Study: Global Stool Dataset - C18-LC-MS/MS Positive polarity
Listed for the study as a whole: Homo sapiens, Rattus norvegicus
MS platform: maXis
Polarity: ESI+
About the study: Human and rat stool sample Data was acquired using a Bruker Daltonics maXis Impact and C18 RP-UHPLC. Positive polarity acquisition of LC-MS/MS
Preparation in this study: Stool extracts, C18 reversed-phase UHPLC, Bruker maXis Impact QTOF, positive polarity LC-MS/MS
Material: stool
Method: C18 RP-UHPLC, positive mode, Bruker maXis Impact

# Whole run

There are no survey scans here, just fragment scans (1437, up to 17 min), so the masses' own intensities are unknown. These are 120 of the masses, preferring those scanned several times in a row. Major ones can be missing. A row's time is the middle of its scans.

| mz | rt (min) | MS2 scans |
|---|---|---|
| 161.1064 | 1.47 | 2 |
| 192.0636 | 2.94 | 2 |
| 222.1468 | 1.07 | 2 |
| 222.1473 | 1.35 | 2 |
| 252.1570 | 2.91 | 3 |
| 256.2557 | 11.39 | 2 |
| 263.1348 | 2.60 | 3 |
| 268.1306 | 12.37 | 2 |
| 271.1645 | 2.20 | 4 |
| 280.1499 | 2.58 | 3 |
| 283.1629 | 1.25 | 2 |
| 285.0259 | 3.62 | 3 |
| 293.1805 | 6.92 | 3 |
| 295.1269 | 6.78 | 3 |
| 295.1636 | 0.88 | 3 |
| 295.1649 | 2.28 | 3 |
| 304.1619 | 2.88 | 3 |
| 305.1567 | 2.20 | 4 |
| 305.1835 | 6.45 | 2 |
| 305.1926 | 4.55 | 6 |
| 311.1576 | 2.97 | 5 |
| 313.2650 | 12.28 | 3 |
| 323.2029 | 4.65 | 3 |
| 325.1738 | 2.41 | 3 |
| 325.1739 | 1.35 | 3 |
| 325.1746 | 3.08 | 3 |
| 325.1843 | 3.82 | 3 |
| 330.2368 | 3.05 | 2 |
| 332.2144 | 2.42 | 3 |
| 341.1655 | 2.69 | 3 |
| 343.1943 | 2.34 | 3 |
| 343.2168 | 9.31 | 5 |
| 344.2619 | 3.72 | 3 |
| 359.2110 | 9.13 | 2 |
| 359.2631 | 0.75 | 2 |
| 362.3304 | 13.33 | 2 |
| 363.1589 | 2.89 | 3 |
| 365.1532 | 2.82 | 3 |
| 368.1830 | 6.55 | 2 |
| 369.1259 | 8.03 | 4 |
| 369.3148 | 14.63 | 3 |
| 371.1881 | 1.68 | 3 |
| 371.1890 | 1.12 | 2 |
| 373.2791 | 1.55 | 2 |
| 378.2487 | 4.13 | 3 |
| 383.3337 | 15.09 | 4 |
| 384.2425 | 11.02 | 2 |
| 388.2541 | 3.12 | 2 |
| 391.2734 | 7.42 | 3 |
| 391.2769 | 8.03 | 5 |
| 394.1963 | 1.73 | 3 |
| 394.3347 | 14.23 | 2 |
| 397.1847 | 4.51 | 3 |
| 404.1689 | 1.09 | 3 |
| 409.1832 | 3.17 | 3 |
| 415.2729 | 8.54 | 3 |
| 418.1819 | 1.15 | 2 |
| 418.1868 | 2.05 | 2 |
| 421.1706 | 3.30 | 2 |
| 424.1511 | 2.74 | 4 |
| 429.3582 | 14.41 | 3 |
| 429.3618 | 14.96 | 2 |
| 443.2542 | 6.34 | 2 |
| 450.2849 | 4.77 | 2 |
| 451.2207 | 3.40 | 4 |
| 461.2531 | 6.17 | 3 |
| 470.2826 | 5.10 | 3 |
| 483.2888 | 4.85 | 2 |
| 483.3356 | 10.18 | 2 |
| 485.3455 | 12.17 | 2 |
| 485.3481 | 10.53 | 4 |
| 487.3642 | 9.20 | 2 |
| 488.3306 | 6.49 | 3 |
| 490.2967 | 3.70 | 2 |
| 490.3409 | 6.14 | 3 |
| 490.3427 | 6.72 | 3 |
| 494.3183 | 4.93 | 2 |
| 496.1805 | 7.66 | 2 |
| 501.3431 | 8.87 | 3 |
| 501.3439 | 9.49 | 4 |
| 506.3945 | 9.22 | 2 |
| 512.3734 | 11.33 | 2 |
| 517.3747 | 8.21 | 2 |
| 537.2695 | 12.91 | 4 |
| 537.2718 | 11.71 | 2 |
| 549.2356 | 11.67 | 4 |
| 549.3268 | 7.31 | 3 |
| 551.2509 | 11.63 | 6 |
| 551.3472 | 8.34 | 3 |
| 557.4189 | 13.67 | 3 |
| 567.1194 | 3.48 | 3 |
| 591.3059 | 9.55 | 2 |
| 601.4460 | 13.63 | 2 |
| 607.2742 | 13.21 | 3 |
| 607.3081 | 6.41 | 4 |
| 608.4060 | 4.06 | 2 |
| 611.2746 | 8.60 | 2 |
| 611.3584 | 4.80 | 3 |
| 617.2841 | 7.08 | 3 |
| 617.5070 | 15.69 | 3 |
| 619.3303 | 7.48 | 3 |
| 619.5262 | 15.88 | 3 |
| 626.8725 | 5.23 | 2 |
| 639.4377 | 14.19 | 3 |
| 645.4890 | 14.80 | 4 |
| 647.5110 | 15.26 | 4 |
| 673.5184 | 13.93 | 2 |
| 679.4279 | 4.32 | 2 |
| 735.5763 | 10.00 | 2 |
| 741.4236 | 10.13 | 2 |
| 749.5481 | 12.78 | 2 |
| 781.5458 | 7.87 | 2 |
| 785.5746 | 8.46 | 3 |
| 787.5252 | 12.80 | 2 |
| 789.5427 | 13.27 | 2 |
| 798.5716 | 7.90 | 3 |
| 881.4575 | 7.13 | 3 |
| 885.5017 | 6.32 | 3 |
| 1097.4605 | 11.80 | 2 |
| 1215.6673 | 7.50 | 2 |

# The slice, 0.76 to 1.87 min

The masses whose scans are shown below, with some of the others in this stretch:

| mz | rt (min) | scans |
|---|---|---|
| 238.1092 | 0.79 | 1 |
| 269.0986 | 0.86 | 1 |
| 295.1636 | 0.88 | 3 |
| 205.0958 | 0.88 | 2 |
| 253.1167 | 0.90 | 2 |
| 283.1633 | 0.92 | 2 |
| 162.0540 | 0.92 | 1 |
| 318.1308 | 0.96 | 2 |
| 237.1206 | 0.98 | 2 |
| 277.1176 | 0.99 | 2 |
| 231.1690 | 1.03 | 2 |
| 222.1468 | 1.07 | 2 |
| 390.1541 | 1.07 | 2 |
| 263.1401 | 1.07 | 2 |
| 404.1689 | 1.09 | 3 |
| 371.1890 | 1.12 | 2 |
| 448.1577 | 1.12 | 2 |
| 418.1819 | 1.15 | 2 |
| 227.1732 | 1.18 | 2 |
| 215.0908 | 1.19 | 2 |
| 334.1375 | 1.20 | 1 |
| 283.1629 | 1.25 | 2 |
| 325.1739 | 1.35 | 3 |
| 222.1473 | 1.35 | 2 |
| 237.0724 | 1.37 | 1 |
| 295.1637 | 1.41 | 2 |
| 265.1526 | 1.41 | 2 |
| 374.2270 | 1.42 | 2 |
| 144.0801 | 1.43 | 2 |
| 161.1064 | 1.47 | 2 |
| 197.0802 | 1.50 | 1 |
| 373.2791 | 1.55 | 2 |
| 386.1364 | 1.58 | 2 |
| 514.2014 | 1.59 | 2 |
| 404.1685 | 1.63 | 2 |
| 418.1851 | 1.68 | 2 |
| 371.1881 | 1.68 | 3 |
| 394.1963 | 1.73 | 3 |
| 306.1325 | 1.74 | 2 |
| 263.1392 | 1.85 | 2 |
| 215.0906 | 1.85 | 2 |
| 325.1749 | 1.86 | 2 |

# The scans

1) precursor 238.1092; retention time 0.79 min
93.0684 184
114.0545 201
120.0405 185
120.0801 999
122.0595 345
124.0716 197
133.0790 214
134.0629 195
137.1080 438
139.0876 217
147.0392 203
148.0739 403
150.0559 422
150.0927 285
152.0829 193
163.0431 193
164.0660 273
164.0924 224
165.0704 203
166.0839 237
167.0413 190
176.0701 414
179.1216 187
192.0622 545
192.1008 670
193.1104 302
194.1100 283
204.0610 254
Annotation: By mass alone: 137.1080 C8H13N2+.

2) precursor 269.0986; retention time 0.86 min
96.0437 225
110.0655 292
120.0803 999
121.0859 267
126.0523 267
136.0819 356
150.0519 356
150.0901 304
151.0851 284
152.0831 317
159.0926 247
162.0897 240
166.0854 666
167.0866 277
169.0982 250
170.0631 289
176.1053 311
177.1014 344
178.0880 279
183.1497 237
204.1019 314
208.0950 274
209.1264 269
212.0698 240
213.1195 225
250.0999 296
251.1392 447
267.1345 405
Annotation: By mass alone: 120.0803 C8H10N+. Often a marker: 120.0803 (phenylalanine immonium); isomers are possible.

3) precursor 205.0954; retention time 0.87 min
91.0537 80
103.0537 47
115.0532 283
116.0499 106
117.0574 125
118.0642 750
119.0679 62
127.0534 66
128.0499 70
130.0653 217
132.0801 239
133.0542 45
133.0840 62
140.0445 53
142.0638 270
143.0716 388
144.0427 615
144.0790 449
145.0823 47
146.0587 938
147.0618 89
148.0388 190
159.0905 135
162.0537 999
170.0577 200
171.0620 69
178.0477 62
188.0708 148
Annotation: Composition C11H13N2O2+; not identified further.
Peak assignments: m/z 188.0708 C11H10NO2+ loss of NH3 | m/z 162.0537 C9H8NO2+ loss of C2H5N | m/z 159.0905 C10H11N2+ loss of CH2O2 | m/z 148.0388 C8H6NO2+ loss of C3H7N | m/z 146.0587 C9H8NO+ loss of C2H5NO | m/z 144.0790 C10H10N+ loss of CH3NO2 | m/z 144.0427 C9H6NO+ loss of C2H7NO | m/z 142.0638 C10H8N+ loss of CH5NO2 | m/z 132.0801 C9H10N+ loss of C2H3NO2 | m/z 130.0653 C9H8N+ loss of C2H5NO2 | m/z 128.0499 C9H6N+ loss of C2H7NO2 | m/z 127.0534 C10H7+ loss of CH6N2O2 | m/z 118.0642 C8H8N+ loss of C3H5NO2 | m/z 116.0499 C8H6N+ loss of C3H7NO2 | m/z 115.0532 C9H7+ loss of C2H6N2O2 | m/z 103.0537 C8H7+ | m/z 91.0537 C7H7+

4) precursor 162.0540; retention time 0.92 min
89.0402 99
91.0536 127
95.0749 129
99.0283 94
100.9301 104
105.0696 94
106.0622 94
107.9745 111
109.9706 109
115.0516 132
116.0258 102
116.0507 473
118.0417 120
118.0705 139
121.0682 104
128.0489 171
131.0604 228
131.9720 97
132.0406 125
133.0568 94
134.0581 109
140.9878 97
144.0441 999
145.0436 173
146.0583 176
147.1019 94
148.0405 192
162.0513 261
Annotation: Composition C9H8NO2+; not identified further. May be an in-source fragment.

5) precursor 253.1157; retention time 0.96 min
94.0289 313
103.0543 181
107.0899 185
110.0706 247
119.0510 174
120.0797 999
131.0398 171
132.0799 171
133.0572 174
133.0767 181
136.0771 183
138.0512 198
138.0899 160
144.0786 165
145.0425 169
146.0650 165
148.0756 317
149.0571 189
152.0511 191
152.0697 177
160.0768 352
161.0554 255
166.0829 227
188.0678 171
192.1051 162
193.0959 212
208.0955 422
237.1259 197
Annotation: Ion formula probably C12H17N2O4+. This scan alone may not settle the call.

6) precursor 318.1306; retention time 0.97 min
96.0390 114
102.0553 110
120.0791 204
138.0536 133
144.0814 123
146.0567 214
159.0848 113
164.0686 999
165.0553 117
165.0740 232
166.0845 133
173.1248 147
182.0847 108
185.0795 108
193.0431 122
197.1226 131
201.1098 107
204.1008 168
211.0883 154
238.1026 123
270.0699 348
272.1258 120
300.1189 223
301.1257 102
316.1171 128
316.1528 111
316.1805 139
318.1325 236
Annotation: Mass differences fit H2O to 300.1189, CH2O2 to 272.1258. By mass alone: 144.0814 C10H10N+, 102.0553 C4H8NO2+. Ranked ion formulas (unconfirmed): C13H24N3O2S2+, score 0.14.

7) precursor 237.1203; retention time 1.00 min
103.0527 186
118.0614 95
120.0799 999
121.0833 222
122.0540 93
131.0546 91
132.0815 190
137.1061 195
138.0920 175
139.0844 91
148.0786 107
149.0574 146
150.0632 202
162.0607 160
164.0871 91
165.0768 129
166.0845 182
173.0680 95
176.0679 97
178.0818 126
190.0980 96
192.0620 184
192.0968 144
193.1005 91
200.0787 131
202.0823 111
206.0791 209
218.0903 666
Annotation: Mass differences fit CH5N to 206.0791, H2O + NH3 to 202.0823, C2H7N to 192.0620. By mass alone: 138.0920 C8H12NO+.

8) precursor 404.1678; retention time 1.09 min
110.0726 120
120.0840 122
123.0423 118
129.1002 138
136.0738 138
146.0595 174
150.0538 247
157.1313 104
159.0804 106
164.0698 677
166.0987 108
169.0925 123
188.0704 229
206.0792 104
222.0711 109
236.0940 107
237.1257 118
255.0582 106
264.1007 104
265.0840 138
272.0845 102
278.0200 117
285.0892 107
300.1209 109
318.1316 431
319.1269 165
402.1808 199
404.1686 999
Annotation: No annotation.

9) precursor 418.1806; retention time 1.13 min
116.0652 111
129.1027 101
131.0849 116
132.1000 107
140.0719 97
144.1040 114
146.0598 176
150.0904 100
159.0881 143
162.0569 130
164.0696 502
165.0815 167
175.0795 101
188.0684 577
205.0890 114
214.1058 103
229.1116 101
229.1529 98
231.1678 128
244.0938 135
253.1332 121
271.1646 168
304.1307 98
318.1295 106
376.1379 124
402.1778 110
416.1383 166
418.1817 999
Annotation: By mass alone: 131.0849 C10H11+, 129.1027 C6H13N2O+.

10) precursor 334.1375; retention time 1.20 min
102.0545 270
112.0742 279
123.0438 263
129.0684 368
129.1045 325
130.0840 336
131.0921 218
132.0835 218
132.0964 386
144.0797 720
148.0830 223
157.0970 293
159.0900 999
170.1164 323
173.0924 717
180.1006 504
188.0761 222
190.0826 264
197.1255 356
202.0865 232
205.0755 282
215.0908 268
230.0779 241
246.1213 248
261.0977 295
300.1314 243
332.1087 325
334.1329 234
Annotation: By mass alone: 102.0545 C4H8NO2+.

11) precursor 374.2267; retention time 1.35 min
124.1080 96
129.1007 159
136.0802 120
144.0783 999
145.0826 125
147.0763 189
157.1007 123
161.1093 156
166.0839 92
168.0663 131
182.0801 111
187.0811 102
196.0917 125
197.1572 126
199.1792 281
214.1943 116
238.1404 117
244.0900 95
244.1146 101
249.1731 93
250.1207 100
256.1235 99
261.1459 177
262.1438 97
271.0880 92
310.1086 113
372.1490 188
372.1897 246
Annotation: By mass alone: 157.1007 C12H13+.

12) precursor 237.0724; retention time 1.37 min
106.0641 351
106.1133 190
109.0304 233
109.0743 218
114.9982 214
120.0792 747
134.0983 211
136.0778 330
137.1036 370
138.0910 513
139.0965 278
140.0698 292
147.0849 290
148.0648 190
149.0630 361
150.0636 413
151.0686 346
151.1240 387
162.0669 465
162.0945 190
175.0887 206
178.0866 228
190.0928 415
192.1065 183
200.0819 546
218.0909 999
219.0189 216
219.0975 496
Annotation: Mass differences fit H3PO4 to 139.0965.

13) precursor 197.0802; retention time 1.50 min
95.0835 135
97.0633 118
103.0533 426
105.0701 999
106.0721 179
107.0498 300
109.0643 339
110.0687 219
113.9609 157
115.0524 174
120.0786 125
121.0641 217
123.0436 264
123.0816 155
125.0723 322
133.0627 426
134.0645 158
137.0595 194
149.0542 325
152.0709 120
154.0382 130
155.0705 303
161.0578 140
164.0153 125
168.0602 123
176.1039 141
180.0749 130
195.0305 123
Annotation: Composition C10H13O4+; not identified further. Some main peaks are unassigned, so the spectrum may be mixed.

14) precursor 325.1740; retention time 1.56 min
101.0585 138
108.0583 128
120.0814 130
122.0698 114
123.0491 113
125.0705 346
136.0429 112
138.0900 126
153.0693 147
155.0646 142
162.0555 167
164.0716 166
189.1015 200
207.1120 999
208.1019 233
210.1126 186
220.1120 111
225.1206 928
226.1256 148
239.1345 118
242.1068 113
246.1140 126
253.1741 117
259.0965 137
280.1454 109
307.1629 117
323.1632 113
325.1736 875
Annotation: Mass differences fit H2O to 307.1629. By mass alone: 120.0814 C8H10N+.

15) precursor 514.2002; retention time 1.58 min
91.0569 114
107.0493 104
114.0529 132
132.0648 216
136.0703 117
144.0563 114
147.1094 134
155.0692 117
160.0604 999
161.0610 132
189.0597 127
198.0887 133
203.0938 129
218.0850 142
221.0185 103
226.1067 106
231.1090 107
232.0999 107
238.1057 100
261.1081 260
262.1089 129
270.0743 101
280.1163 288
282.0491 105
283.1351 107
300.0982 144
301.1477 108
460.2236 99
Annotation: Ion formula probably C22H32N3O11+.
Structure candidates for C22H31N3O11 [M+H]+, most likely first: 46% O=C(O)CN(CCN(CC(=O)O)CC(=O)O)CCN(CC(=O)O)C(COCc1ccccc1)C(=O)O | 54% other
Peak assignments: m/z 301.1477 C11H25O9+ | m/z 282.0491 C14H8N3O4+ | m/z 280.1163 C14H18NO5+ | m/z 270.0743 C15H12NO4+ | m/z 261.1081 C10H17N2O6+ | m/z 238.1057 C12H16NO4+ | m/z 226.1067 C11H16NO4+ | m/z 221.0185 C9H5N2O5+ | m/z 160.0604 C6H10NO4+ | m/z 155.0692 C8H11O3+ | m/z 136.0703 C3H10N3O3+ | m/z 132.0648 C5H10NO3+ | m/z 107.0493 C7H7O+

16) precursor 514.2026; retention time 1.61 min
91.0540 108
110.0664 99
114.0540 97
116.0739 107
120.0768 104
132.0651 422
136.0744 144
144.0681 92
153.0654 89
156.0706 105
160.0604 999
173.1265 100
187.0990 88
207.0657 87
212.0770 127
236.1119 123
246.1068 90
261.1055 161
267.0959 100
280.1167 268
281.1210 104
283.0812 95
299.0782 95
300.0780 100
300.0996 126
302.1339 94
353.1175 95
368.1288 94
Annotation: Ion formula probably C22H32N3O11+. Likely class: Carboxylic acids and derivatives.
Structure candidates for C22H31N3O11 [M+H]+, most likely first: 46% O=C(O)CN(CCN(CC(=O)O)CC(=O)O)CCN(CC(=O)O)C(COCc1ccccc1)C(=O)O | 3% O=C(O)CN(CCN(CC(=O)O)CC(=O)O)CCN(CC(=O)O)C(CCOc1ccccc1)C(=O)O | 51% other
Peak assignments: m/z 368.1288 C12H22N3O10+ | m/z 353.1175 C12H21N2O10+ | m/z 302.1339 C12H20N3O6+ | m/z 283.0812 C13H15O7+ | m/z 280.1167 C14H18NO5+ | m/z 267.0959 C12H15N2O5+ | m/z 261.1055 C10H17N2O6+ | m/z 246.1068 C9H16N3O5+ | m/z 236.1119 C9H18NO6+ | m/z 212.0770 C6H14NO7+ | m/z 207.0657 C11H11O4+ | m/z 160.0604 C6H10NO4+ | m/z 153.0654 C7H9N2O2+ | m/z 136.0744 C8H10NO+ | m/z 132.0651 C5H10NO3+ | m/z 120.0768 C3H10N3O2+ | m/z 114.0540 C5H8NO2+ | m/z 91.0540 C7H7+

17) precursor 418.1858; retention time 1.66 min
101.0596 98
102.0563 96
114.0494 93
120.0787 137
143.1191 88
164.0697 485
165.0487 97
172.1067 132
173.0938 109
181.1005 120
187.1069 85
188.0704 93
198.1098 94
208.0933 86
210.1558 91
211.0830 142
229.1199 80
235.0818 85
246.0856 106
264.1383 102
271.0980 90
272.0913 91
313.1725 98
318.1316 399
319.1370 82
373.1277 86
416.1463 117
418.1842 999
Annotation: Mass differences fit C2H7N to 373.1277.

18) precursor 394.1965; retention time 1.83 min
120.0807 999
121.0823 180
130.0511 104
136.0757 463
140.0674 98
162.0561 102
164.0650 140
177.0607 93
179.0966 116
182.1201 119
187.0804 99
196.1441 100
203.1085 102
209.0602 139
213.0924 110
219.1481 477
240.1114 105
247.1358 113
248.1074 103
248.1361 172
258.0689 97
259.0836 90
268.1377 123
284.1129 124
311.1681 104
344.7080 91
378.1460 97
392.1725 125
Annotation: Mass differences fit C6H10O4 to 248.1361. By mass alone: 120.0807 C8H10N+. Often a marker: 120.0807 (phenylalanine immonium); isomers are possible.

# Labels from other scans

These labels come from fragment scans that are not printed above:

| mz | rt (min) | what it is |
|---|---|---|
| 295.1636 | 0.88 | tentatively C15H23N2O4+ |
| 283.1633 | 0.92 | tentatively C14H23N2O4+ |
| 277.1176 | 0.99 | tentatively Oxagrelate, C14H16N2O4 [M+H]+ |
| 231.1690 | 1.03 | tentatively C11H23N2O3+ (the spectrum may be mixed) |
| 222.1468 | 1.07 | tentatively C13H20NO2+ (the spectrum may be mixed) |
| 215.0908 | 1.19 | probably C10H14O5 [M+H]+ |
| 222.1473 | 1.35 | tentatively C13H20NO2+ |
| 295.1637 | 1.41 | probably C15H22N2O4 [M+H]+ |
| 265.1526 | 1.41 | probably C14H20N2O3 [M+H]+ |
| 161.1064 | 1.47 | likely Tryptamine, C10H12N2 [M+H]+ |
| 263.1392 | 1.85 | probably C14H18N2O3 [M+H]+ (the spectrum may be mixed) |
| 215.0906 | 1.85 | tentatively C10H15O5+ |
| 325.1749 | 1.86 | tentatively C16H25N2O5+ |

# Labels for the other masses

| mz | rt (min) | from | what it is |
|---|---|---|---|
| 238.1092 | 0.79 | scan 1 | no label |
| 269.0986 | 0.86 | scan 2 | no label |
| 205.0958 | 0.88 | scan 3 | C11H13N2O2+ |
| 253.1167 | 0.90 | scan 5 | tentatively C12H17N2O4+ |
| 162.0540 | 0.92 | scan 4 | probably C9H8NO2+ |
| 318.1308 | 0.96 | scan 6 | no label |
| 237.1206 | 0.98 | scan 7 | no label |
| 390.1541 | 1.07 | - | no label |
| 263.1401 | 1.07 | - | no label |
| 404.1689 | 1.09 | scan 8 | no label |
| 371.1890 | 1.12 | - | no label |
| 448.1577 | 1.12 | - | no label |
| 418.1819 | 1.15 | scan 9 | no label |
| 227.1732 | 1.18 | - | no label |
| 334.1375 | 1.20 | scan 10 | no label |
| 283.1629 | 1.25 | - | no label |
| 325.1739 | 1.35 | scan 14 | no label |
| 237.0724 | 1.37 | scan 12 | no label |
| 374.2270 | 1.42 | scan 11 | no label |
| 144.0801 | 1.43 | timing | probably [M+H-NH3]+ of the molecule that gives 161.1064 (likely Tryptamine) |
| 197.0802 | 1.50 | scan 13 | probably C10H13O4+ (the spectrum may be mixed) |
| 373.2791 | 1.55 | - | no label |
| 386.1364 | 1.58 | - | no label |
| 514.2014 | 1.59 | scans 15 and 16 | tentatively C22H32N3O11+ |
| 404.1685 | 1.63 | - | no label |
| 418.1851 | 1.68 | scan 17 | no label |
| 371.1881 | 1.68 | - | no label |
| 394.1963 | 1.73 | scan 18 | no label |
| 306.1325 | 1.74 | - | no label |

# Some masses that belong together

- At 1.47 min, 2 masses probably come from one molecule, likely Tryptamine (C10H12N2): 161.1064 [M+H]+ and 144.0801 [M+H-NH3]+.